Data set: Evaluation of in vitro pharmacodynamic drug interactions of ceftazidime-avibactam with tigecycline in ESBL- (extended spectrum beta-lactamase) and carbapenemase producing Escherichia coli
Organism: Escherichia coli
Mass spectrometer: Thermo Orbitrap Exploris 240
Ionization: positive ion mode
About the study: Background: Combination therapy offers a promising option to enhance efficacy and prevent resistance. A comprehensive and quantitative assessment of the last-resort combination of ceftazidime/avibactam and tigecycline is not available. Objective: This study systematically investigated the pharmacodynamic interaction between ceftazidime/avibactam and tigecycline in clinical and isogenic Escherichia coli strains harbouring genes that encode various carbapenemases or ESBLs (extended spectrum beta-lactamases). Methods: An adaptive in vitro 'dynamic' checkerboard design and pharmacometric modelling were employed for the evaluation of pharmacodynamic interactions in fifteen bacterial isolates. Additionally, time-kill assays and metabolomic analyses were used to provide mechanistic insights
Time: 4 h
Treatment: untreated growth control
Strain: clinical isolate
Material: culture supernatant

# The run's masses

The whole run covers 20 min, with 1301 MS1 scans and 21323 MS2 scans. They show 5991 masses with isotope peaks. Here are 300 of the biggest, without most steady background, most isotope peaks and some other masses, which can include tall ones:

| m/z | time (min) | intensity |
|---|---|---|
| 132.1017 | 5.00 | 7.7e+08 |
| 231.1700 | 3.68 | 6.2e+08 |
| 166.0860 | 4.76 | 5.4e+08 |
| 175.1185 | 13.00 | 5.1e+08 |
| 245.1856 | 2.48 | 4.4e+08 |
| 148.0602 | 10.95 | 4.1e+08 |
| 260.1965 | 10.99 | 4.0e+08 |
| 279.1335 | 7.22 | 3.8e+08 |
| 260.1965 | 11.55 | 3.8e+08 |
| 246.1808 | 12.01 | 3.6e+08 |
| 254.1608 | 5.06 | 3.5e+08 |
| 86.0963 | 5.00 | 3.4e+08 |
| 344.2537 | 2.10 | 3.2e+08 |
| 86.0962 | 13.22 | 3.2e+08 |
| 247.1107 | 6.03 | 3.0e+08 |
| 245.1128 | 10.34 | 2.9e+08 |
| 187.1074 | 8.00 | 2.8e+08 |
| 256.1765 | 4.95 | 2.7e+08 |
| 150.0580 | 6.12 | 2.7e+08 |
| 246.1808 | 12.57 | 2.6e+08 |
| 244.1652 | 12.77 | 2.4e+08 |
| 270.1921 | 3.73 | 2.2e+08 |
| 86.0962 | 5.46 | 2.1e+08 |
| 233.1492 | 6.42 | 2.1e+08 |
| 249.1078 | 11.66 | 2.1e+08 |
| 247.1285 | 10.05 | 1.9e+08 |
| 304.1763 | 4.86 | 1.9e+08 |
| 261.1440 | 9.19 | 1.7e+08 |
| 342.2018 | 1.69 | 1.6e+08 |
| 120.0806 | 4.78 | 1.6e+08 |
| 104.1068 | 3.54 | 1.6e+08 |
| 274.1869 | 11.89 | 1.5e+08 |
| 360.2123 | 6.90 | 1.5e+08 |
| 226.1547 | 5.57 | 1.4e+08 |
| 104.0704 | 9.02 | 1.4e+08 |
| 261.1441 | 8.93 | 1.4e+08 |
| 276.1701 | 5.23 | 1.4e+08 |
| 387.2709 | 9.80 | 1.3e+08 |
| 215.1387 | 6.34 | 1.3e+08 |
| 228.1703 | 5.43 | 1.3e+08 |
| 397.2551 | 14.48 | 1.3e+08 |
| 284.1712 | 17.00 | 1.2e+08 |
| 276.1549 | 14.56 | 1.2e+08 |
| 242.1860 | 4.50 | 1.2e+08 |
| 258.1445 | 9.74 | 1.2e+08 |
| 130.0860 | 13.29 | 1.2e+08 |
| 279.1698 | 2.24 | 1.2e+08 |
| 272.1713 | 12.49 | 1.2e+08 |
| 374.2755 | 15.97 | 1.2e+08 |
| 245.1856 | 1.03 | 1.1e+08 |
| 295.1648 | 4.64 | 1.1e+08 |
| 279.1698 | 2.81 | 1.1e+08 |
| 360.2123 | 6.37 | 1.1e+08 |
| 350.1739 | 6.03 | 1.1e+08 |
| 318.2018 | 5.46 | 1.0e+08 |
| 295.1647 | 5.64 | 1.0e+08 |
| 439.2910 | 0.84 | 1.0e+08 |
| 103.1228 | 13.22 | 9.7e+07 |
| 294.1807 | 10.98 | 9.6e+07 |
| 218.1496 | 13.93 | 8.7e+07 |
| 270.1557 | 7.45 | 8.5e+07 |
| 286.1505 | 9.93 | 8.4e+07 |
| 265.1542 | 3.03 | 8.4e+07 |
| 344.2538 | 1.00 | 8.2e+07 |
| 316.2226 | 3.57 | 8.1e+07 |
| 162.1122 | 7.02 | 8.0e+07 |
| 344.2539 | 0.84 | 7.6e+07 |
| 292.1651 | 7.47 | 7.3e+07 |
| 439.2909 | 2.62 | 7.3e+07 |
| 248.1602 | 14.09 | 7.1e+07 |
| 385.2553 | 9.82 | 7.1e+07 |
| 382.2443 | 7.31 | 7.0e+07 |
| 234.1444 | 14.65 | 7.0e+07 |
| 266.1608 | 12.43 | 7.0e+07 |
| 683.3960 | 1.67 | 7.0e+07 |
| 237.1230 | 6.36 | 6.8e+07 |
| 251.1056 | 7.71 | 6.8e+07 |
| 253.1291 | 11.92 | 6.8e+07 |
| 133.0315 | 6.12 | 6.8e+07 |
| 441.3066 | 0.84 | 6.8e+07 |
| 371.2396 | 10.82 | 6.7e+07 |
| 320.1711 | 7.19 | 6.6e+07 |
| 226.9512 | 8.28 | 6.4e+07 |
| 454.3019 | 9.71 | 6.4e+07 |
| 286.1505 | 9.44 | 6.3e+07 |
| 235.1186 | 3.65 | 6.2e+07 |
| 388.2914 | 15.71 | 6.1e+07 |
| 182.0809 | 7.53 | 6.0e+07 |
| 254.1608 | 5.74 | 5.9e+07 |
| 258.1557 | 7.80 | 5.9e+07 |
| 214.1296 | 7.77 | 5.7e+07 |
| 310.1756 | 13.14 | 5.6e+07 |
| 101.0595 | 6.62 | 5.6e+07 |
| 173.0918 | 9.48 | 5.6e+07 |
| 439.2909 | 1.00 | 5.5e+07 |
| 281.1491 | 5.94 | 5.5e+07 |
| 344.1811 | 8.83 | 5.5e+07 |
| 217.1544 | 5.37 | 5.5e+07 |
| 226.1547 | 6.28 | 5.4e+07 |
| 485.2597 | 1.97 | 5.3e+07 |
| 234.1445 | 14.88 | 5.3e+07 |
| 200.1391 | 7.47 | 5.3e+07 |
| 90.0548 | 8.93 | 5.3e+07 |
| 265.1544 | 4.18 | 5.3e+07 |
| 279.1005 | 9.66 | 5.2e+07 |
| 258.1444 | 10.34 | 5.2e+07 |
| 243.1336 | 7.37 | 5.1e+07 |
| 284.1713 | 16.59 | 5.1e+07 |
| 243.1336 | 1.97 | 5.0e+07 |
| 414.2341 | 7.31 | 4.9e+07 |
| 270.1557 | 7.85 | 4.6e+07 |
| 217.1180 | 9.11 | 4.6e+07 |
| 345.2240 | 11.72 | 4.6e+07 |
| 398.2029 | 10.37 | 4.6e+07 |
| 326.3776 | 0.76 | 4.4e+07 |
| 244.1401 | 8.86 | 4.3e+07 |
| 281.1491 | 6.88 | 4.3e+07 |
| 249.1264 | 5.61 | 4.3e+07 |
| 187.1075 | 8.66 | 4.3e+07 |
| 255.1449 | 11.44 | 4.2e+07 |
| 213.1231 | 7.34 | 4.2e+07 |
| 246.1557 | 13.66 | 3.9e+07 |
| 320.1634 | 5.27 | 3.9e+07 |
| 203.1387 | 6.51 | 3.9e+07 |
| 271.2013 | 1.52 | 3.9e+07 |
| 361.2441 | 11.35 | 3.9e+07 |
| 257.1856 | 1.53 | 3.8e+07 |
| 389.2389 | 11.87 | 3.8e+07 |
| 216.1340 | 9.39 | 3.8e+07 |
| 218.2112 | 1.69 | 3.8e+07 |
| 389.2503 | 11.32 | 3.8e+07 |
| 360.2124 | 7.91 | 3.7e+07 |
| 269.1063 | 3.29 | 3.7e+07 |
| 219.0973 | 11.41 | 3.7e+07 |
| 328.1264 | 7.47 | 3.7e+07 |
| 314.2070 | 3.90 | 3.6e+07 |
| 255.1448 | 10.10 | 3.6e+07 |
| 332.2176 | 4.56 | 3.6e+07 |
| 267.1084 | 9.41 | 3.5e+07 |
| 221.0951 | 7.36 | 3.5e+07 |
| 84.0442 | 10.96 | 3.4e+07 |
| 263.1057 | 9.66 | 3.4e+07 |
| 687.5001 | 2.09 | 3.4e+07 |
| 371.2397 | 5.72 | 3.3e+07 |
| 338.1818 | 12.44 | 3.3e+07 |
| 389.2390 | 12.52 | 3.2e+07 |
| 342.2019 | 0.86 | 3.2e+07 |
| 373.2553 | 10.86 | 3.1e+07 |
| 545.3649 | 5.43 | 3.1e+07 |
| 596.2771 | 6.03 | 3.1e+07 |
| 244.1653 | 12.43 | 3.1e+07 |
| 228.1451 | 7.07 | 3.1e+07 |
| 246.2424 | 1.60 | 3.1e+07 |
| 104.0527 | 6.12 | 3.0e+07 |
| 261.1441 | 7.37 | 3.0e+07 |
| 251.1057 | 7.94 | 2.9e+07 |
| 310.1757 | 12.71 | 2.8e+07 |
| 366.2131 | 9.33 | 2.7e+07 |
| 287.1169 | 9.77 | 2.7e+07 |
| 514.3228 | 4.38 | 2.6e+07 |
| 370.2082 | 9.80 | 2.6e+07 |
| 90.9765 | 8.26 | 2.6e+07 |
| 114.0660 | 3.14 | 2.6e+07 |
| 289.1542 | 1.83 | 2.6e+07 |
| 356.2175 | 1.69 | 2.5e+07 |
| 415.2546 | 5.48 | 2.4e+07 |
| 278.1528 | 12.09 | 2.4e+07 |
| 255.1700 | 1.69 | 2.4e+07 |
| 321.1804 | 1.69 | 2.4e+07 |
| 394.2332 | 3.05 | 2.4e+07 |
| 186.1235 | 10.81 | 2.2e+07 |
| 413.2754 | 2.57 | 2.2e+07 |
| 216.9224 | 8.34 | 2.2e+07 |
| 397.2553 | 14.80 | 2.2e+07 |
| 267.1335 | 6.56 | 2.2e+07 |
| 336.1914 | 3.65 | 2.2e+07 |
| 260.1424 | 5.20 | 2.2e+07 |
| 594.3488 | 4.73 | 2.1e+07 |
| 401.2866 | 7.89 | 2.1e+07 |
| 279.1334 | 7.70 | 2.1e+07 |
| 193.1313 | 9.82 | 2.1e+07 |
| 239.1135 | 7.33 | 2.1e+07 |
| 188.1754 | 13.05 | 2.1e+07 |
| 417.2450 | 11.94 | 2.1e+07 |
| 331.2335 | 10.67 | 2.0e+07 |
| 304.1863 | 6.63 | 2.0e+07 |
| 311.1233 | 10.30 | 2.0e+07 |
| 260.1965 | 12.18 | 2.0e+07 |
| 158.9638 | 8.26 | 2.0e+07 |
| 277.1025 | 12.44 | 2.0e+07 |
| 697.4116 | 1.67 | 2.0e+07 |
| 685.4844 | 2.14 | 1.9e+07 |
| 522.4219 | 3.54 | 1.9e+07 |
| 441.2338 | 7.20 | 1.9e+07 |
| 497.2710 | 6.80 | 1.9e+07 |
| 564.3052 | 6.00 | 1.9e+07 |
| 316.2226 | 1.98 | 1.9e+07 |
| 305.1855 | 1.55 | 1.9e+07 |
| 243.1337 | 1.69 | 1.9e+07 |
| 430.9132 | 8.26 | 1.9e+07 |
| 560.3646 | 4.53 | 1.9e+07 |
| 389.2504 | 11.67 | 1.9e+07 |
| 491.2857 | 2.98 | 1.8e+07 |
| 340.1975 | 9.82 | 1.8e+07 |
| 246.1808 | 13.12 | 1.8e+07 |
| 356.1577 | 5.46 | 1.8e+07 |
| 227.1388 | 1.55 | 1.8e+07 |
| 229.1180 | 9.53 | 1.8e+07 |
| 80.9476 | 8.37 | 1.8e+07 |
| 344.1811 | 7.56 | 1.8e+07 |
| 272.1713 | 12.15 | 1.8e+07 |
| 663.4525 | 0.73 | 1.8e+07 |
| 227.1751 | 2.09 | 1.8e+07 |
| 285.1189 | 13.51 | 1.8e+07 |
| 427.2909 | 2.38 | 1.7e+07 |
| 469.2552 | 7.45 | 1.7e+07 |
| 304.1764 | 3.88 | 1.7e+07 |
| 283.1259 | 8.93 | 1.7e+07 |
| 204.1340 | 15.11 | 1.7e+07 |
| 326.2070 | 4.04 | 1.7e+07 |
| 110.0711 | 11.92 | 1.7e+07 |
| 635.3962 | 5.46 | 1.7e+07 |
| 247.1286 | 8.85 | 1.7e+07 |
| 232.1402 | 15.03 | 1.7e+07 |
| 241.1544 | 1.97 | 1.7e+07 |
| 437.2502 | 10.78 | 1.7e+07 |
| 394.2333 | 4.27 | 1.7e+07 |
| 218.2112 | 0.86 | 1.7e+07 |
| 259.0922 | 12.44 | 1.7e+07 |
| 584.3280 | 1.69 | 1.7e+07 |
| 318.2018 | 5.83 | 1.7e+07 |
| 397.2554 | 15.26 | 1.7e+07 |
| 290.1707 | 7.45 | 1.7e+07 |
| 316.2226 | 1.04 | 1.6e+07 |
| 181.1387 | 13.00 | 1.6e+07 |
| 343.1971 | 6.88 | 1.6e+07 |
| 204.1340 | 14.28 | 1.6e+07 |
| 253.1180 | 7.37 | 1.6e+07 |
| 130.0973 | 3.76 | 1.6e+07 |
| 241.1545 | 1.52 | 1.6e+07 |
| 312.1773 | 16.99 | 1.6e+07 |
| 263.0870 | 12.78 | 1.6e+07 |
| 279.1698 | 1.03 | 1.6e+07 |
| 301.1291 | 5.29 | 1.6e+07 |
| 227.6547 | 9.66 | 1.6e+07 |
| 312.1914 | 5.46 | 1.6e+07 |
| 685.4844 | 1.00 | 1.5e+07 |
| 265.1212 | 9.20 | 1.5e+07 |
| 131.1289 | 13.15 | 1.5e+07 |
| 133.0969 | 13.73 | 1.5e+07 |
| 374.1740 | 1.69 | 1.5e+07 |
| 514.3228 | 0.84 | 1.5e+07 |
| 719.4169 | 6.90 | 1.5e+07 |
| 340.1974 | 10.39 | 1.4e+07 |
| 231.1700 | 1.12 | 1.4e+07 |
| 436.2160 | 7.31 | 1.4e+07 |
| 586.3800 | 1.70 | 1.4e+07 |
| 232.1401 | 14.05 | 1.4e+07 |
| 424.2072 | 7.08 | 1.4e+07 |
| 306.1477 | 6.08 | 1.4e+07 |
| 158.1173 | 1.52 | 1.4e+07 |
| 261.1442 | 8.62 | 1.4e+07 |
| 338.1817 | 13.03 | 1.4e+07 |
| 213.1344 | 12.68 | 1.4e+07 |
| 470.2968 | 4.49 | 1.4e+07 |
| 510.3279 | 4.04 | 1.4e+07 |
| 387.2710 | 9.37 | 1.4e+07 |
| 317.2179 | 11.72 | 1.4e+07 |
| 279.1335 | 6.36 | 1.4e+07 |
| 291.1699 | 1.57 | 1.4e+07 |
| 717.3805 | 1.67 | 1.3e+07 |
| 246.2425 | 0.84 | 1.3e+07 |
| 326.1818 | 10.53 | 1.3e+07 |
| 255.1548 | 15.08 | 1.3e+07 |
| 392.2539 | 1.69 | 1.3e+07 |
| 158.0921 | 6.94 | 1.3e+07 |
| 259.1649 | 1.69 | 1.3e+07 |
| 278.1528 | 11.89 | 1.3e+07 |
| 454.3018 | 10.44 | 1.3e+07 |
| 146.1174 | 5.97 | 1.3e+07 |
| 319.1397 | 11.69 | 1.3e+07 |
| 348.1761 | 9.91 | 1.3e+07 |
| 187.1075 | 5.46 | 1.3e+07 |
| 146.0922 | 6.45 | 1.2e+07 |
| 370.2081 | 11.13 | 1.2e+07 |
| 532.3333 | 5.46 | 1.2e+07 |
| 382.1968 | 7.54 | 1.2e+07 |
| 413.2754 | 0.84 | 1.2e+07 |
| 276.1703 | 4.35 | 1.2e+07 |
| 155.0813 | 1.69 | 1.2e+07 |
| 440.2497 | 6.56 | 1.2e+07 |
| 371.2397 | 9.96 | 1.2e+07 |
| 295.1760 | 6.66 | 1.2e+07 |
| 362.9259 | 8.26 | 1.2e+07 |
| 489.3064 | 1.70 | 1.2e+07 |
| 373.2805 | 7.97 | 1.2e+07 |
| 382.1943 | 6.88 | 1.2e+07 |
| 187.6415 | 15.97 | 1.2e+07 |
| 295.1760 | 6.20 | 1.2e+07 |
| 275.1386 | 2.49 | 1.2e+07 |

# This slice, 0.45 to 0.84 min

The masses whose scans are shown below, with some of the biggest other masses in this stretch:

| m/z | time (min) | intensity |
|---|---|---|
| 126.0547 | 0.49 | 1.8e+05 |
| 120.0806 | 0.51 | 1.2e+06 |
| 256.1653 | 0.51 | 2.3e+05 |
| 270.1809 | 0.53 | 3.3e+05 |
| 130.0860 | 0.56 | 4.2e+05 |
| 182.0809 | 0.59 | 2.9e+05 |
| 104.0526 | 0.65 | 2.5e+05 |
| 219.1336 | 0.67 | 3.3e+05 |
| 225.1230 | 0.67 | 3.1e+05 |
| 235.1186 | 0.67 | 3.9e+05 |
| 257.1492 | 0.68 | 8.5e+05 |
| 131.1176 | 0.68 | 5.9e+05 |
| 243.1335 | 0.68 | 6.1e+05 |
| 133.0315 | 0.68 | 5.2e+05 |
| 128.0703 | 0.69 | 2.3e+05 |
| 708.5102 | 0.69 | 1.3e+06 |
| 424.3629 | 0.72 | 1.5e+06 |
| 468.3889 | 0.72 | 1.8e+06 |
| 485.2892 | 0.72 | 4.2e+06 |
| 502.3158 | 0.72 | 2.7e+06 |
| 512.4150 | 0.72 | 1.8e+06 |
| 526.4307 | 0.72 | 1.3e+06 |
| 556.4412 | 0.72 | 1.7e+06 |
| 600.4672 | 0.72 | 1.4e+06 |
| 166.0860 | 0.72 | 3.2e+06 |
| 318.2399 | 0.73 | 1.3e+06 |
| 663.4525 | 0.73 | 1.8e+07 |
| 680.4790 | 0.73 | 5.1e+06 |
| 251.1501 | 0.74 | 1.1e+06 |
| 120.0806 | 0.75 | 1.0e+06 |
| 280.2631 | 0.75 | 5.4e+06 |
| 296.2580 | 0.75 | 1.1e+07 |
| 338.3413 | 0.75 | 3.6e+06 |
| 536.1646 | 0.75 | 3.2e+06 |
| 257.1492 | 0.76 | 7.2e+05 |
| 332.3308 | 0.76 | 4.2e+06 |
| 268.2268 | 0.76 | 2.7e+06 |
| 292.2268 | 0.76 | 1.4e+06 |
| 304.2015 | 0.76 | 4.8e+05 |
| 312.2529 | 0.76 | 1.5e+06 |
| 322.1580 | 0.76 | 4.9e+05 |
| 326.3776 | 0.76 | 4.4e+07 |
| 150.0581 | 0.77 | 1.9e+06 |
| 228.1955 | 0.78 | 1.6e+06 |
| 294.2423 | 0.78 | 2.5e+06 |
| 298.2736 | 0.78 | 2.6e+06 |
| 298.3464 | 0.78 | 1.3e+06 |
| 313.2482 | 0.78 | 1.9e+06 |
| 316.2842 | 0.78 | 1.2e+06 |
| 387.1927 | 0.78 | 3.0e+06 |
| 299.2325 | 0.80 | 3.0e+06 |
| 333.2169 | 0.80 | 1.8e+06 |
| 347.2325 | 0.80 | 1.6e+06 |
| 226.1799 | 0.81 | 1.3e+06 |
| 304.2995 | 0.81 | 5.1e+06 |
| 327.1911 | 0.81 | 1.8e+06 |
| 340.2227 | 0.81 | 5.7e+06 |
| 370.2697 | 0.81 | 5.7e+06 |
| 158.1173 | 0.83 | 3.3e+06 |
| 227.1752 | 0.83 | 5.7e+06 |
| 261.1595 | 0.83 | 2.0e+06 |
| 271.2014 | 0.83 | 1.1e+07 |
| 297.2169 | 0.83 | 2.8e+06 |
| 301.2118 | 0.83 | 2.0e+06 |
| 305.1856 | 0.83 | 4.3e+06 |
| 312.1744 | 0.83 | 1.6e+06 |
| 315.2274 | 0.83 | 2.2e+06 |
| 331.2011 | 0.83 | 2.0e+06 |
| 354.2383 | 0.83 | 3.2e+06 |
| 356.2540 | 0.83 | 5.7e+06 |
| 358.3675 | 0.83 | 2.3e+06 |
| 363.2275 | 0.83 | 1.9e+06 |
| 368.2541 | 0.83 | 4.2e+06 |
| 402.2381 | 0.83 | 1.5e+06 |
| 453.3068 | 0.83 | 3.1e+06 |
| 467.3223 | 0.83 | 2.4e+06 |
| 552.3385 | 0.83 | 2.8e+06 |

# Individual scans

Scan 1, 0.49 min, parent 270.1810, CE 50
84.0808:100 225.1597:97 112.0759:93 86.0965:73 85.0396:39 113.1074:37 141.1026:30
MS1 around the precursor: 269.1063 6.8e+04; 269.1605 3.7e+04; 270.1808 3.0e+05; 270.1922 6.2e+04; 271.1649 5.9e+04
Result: Ion formula C13H24N3O3+; adduct and structure open. Class: Carboxylic acids and derivatives.

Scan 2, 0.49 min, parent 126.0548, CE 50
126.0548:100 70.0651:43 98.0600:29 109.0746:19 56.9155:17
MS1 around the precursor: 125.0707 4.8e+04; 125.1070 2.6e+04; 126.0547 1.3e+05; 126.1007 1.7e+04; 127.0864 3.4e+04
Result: Ion formula C6H8NO2+; adduct and structure open.

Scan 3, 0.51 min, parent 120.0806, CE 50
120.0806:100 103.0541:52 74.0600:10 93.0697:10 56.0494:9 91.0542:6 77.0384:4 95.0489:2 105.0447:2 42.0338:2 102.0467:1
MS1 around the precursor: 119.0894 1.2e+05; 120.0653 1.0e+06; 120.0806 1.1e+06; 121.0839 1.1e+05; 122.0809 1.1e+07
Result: Ion formula C8H10N+; adduct and structure open. Possibly formed in the source.

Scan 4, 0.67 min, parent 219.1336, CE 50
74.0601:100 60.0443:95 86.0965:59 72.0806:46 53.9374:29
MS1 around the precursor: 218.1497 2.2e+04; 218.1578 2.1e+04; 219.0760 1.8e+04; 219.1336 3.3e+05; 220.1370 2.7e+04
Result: C9H19N2O4+; most likely C9H18N2O4 as [M+H]+. No structure assigned. Class: Carboxylic acids and derivatives.
Ranked candidates for C9H18N2O4 [M+H]+:
- Leu-Ser, CC(C)CC(N)C(=O)NC(CO)C(=O)O: 0.06
- Serylleucine, CC(C)CC(NC(=O)C(N)CO)C(=O)O: 0.06
- none of these: 0.88

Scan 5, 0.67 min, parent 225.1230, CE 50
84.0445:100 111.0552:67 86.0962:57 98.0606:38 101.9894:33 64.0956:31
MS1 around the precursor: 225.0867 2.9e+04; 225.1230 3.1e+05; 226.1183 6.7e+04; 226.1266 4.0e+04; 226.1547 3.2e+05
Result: Ion formula C11H17N2O3+; adduct and structure open.

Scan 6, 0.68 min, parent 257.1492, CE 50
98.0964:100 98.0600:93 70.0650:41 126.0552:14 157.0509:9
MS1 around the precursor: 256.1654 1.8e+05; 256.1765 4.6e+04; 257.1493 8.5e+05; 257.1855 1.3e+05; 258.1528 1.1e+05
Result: C12H21N2O4+; most likely C12H20N2O4 as [M+H]+. No structure assigned. Class: Carboxylic acids and derivatives.

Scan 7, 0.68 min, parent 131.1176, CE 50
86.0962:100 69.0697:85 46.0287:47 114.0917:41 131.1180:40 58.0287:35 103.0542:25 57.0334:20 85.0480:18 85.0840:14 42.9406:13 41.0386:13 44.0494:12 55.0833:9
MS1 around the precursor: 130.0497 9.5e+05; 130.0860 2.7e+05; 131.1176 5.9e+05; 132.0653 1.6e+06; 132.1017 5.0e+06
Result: C6H15N2O+; most likely C6H14N2O as [M+H]+. No structure assigned. Class: Carboxylic acids and derivatives.
Ranked candidates for C6H14N2O [M+H]+:
- N-(5-aminopentyl)formamide, NCCCCCNC=O: 0.45
- none of these: 0.55

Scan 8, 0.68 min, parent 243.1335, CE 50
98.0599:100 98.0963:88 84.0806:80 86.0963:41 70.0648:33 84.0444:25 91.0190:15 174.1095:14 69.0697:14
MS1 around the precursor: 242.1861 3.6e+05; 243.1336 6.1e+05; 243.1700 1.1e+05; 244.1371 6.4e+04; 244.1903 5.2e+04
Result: Ion formula C11H19N2O4+; adduct and structure open.

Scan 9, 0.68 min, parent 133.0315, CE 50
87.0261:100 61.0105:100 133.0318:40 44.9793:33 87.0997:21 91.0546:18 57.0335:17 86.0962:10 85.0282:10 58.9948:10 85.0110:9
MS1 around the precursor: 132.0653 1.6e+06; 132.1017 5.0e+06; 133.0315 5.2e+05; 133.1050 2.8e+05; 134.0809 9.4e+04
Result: The ion is best explained as C5H9O2S+.

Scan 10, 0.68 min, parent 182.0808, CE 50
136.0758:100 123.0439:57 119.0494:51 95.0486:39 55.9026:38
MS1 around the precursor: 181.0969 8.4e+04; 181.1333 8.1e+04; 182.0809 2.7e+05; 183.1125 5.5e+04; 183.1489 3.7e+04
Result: C9H12NO3+; most likely C9H11NO3 as [M+H]+. No structure assigned.
Ranked candidates for C9H11NO3 [M+H]+:
- Tyrosine, NC(Cc1ccc(O)cc1)C(=O)O: 0.42
- o-Tyrosine, NC(Cc1ccccc1O)C(=O)O: 0.07
- 3-Hydroxyphenylalanine, NC(Cc1cccc(O)c1)C(=O)O: 0.05
- none of these: 0.46

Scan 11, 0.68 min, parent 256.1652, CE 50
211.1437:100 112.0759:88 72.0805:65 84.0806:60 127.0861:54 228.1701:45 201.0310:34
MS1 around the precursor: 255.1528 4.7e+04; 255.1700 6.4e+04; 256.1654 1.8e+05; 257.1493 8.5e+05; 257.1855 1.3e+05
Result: Ion formula C12H22N3O3+; adduct and structure open. Class: Carboxylic acids and derivatives.

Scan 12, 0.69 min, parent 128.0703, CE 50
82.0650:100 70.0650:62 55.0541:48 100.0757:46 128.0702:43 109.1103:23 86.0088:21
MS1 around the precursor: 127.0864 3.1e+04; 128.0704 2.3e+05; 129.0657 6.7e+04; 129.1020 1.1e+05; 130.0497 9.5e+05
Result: Ion formula C6H10NO2+; adduct and structure open.

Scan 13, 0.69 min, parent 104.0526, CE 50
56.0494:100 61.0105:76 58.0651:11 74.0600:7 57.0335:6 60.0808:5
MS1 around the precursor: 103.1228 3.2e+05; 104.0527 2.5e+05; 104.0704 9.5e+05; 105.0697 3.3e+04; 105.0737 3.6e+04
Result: Ion formula C4H10NS+; adduct and structure open. Possibly formed in the source.

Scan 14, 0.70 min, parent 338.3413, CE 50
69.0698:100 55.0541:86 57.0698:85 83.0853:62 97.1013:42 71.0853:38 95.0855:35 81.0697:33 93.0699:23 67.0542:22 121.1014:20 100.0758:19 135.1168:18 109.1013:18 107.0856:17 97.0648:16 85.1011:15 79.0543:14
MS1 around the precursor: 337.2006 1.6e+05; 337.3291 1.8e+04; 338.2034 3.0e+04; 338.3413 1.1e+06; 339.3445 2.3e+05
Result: FA 22:1 amide, C22H43NO, [M+H]+ (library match). Class: fatty acid amide.

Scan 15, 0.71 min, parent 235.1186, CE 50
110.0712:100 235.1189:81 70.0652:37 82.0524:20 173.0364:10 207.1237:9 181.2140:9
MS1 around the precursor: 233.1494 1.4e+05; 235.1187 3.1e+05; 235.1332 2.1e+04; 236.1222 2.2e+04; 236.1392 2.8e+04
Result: Ion formula C11H15N4O2+; adduct and structure open.

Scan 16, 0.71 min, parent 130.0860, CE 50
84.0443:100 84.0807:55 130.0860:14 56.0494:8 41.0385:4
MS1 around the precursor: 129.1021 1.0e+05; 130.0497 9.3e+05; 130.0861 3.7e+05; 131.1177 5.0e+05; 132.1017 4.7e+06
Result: Ion formula C6H12NO2+; adduct and structure open. Class: Carboxylic acids and derivatives. Possibly formed in the source.

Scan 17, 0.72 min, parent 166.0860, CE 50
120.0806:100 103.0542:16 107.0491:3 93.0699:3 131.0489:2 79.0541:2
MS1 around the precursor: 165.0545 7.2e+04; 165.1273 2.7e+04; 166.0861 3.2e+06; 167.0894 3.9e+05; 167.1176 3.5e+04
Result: Putatively Phenylalanine (C9H11NO2, [M+H]+): NC(Cc1ccccc1)C(=O)O

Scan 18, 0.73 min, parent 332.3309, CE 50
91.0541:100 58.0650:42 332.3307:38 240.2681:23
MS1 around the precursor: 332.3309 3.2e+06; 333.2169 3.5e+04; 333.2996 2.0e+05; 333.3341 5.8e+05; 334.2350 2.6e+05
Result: [M]+ of C23H42N: Benzyl-dimethyl-tetradecylammonium, CCCCCCCCCCCCCC[N+](C)(C)Cc1ccccc1, or an isomer much like it. Class: Benzene and substituted derivatives.

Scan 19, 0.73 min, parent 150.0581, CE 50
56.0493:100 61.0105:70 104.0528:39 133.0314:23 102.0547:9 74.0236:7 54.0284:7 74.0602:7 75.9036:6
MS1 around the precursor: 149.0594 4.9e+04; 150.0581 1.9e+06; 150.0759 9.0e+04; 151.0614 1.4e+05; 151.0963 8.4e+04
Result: [M+H]+ of Methionine (C5H11NO2S); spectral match. CSCCC(N)C(=O)O

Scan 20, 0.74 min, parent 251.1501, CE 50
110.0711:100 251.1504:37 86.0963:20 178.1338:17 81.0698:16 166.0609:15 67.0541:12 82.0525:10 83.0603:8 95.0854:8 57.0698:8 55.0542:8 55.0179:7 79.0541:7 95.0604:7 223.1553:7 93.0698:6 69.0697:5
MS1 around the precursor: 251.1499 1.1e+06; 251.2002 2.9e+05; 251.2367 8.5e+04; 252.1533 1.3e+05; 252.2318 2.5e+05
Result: Ion formula C12H19N4O2+; adduct and structure open. Class: Carboxylic acids and derivatives.

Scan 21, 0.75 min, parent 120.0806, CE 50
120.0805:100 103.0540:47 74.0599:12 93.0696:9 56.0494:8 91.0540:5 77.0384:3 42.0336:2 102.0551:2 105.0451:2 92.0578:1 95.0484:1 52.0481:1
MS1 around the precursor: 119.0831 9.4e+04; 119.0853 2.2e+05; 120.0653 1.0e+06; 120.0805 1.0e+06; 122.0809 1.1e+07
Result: Ion formula C8H10N+; adduct and structure open. Possibly formed in the source.

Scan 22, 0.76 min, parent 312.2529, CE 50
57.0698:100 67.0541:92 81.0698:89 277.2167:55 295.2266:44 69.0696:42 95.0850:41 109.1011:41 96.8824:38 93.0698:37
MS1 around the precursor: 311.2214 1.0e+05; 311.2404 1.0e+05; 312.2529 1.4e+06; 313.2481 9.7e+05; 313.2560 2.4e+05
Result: C18H34NO3+; most likely C18H30O3 as [M+NH4]+. No structure assigned.
Ranked candidates for C18H30O3 [M+NH4]+:
- 3,4-Dimethyl-5-pentyl-2-furanheptanoic acid, CCCCCc1oc(CCCCCCC(=O)O)c(C)c1C: 0.14
- 8-(3-hexylfuran-2-yl)octanoic acid, CCCCCCc1ccoc1CCCCCCCC(=O)O: 0.05
- none of these: 0.81

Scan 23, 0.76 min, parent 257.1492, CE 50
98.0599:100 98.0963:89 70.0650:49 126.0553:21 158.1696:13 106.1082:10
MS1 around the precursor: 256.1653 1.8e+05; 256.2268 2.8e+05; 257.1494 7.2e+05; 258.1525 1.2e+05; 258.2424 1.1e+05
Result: Ion formula C12H21N2O4+; adduct and structure open. Class: Carboxylic acids and derivatives.
Ranked candidates for C12H20N2O4 [M+H]+:
- CCC(C)C(NC(=O)C1CCCN1C=O)C(=O)O (in silico): 0.06
- CC(C)CC(NC(=O)C1CCCN1C=O)C(=O)O (in silico): 0.04
- none of these: 0.90

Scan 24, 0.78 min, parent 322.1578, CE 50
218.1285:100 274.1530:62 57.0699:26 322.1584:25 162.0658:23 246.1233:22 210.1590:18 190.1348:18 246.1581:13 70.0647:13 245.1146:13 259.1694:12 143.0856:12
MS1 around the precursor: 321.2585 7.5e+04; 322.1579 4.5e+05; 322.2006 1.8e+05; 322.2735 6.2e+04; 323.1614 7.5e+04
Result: By mass alone: 143.0856 C11H11+, 70.0647 C4H8N+, 57.0699 C4H9+.

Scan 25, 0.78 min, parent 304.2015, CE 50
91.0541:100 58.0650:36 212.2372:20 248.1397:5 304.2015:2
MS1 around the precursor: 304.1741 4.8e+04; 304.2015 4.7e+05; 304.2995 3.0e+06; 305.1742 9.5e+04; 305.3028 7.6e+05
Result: C17H26N3O2+; most likely C17H25N3O2 as [M+H]+. No structure assigned. The spectrum may be mixed.

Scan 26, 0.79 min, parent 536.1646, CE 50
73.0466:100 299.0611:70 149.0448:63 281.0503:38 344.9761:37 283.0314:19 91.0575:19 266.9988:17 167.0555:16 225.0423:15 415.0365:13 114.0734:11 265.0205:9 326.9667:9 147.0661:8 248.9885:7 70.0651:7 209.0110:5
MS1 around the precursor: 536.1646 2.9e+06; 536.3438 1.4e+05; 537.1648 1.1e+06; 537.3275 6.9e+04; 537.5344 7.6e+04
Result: By mass alone: 147.0661 C7H7N4+, 70.0651 C4H8N+.

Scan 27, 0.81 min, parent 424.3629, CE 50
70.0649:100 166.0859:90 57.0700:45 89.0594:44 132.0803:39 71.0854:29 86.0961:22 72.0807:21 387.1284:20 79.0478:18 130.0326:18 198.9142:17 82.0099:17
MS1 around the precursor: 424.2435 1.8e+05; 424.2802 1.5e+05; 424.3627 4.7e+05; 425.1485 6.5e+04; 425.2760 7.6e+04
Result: Ion formula probably C22H50NO6+. Class: Organooxygen compounds. A better scan would help confirm this.

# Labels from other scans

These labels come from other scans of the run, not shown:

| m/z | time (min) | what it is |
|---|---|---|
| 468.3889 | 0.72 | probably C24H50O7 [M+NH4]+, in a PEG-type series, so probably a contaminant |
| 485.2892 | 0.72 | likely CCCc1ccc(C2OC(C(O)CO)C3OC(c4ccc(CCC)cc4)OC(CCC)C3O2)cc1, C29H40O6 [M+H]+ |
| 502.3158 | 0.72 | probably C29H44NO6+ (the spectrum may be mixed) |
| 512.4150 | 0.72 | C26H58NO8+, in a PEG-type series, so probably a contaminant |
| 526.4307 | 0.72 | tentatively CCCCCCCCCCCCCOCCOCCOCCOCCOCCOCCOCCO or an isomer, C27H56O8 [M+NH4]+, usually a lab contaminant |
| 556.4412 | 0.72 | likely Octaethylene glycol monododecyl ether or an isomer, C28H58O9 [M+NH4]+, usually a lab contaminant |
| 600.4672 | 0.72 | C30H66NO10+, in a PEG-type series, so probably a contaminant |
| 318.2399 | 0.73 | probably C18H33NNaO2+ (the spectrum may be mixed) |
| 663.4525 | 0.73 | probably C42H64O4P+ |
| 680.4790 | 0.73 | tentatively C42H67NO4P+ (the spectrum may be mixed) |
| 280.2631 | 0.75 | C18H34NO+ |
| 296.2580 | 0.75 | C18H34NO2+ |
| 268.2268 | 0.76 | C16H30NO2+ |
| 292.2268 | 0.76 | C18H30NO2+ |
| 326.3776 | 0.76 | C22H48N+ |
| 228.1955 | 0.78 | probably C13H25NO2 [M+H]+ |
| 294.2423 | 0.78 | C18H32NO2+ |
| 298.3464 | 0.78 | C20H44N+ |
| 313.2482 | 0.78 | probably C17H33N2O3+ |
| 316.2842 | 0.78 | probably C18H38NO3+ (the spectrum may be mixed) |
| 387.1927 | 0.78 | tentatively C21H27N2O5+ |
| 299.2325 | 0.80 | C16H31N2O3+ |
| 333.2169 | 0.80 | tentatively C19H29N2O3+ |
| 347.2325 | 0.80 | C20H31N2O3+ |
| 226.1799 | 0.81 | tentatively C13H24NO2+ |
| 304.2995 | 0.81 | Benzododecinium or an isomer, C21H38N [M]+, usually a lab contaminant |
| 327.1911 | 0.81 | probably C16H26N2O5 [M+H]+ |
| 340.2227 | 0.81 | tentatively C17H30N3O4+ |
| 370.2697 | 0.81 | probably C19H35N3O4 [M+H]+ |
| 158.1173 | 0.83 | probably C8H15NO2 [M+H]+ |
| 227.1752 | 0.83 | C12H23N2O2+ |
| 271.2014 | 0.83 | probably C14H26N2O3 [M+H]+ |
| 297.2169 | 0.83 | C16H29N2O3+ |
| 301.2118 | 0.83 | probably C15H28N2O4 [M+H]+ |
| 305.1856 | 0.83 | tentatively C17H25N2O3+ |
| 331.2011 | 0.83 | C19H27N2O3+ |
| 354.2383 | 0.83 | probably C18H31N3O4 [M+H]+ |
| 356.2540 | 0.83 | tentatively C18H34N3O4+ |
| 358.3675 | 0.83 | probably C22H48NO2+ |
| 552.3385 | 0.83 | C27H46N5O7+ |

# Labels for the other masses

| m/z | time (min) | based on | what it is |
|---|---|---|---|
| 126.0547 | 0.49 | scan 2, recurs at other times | C6H8NO2+ (perhaps background, or a peak's tail) |
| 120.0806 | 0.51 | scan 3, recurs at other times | C8H10N+ (perhaps background, or a peak's tail) |
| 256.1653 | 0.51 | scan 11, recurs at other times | C12H22N3O3+ (perhaps background, or a peak's tail) |
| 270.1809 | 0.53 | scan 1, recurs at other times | C13H24N3O3+ (perhaps background, or a peak's tail) |
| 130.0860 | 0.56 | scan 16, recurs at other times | C6H12NO2+ (perhaps background, or a peak's tail) |
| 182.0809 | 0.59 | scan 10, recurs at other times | probably C9H11NO3 [M+H]+ (perhaps background, or a peak's tail) |
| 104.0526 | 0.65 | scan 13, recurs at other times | C4H10NS+ (perhaps background, or a peak's tail) |
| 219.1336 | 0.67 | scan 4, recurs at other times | probably C9H18N2O4 [M+H]+ (perhaps background, or a peak's tail) |
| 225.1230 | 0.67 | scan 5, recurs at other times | C11H17N2O3+ (perhaps background, or a peak's tail) |
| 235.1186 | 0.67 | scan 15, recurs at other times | C11H15N4O2+ (perhaps background, or a peak's tail) |
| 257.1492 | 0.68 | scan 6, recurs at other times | probably C12H20N2O4 [M+H]+ (perhaps background, or a peak's tail) |
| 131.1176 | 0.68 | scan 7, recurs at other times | probably C6H14N2O [M+H]+ (perhaps background, or a peak's tail) |
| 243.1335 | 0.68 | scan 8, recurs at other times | C11H19N2O4+ (perhaps background, or a peak's tail) |
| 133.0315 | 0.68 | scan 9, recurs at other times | C5H9O2S+ (perhaps background, or a peak's tail) |
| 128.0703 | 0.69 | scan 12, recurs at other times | C6H10NO2+ (perhaps background, or a peak's tail) |
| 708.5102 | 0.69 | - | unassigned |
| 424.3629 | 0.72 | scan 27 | tentatively C22H50NO6+, in a PEG-type series, so probably a contaminant |
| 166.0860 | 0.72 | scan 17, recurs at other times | putatively Phenylalanine, C9H11NO2 [M+H]+ (perhaps background, or a peak's tail) |
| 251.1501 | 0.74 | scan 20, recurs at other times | C12H19N4O2+ (perhaps background, or a peak's tail) |
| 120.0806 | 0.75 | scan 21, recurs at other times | C8H10N+ (perhaps background, or a peak's tail) |
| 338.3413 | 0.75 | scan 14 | putatively FA 22:1 amide, C22H43NO [M+H]+, usually a lab contaminant |
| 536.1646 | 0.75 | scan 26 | unassigned |
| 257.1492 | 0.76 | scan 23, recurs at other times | C12H21N2O4+ (perhaps background, or a peak's tail) |
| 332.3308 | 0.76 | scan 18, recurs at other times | Benzyl-dimethyl-tetradecylammonium or an isomer, C23H42N [M]+, usually a lab contaminant (perhaps background, or a peak's tail) |
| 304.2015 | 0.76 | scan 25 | probably C17H25N3O2 [M+H]+ (the spectrum may be mixed) |
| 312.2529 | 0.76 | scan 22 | probably C18H30O3 [M+NH4]+ |
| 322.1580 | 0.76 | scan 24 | unassigned |
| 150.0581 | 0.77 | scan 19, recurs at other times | putatively Methionine, C5H11NO2S [M+H]+ (perhaps background, or a peak's tail) |
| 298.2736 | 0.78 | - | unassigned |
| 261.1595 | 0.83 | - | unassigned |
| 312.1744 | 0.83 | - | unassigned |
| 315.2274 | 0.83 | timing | probably [2M+H]+ of the molecule that gives 158.1173 (C8H15NO2) |
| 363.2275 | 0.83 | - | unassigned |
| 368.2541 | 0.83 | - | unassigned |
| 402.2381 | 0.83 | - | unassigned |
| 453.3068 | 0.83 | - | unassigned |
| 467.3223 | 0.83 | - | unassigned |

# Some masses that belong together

- At 0.83 min, 2 masses probably come from one molecule, C8H15NO2: 158.1173 [M+H]+ and 315.2274 [2M+H]+.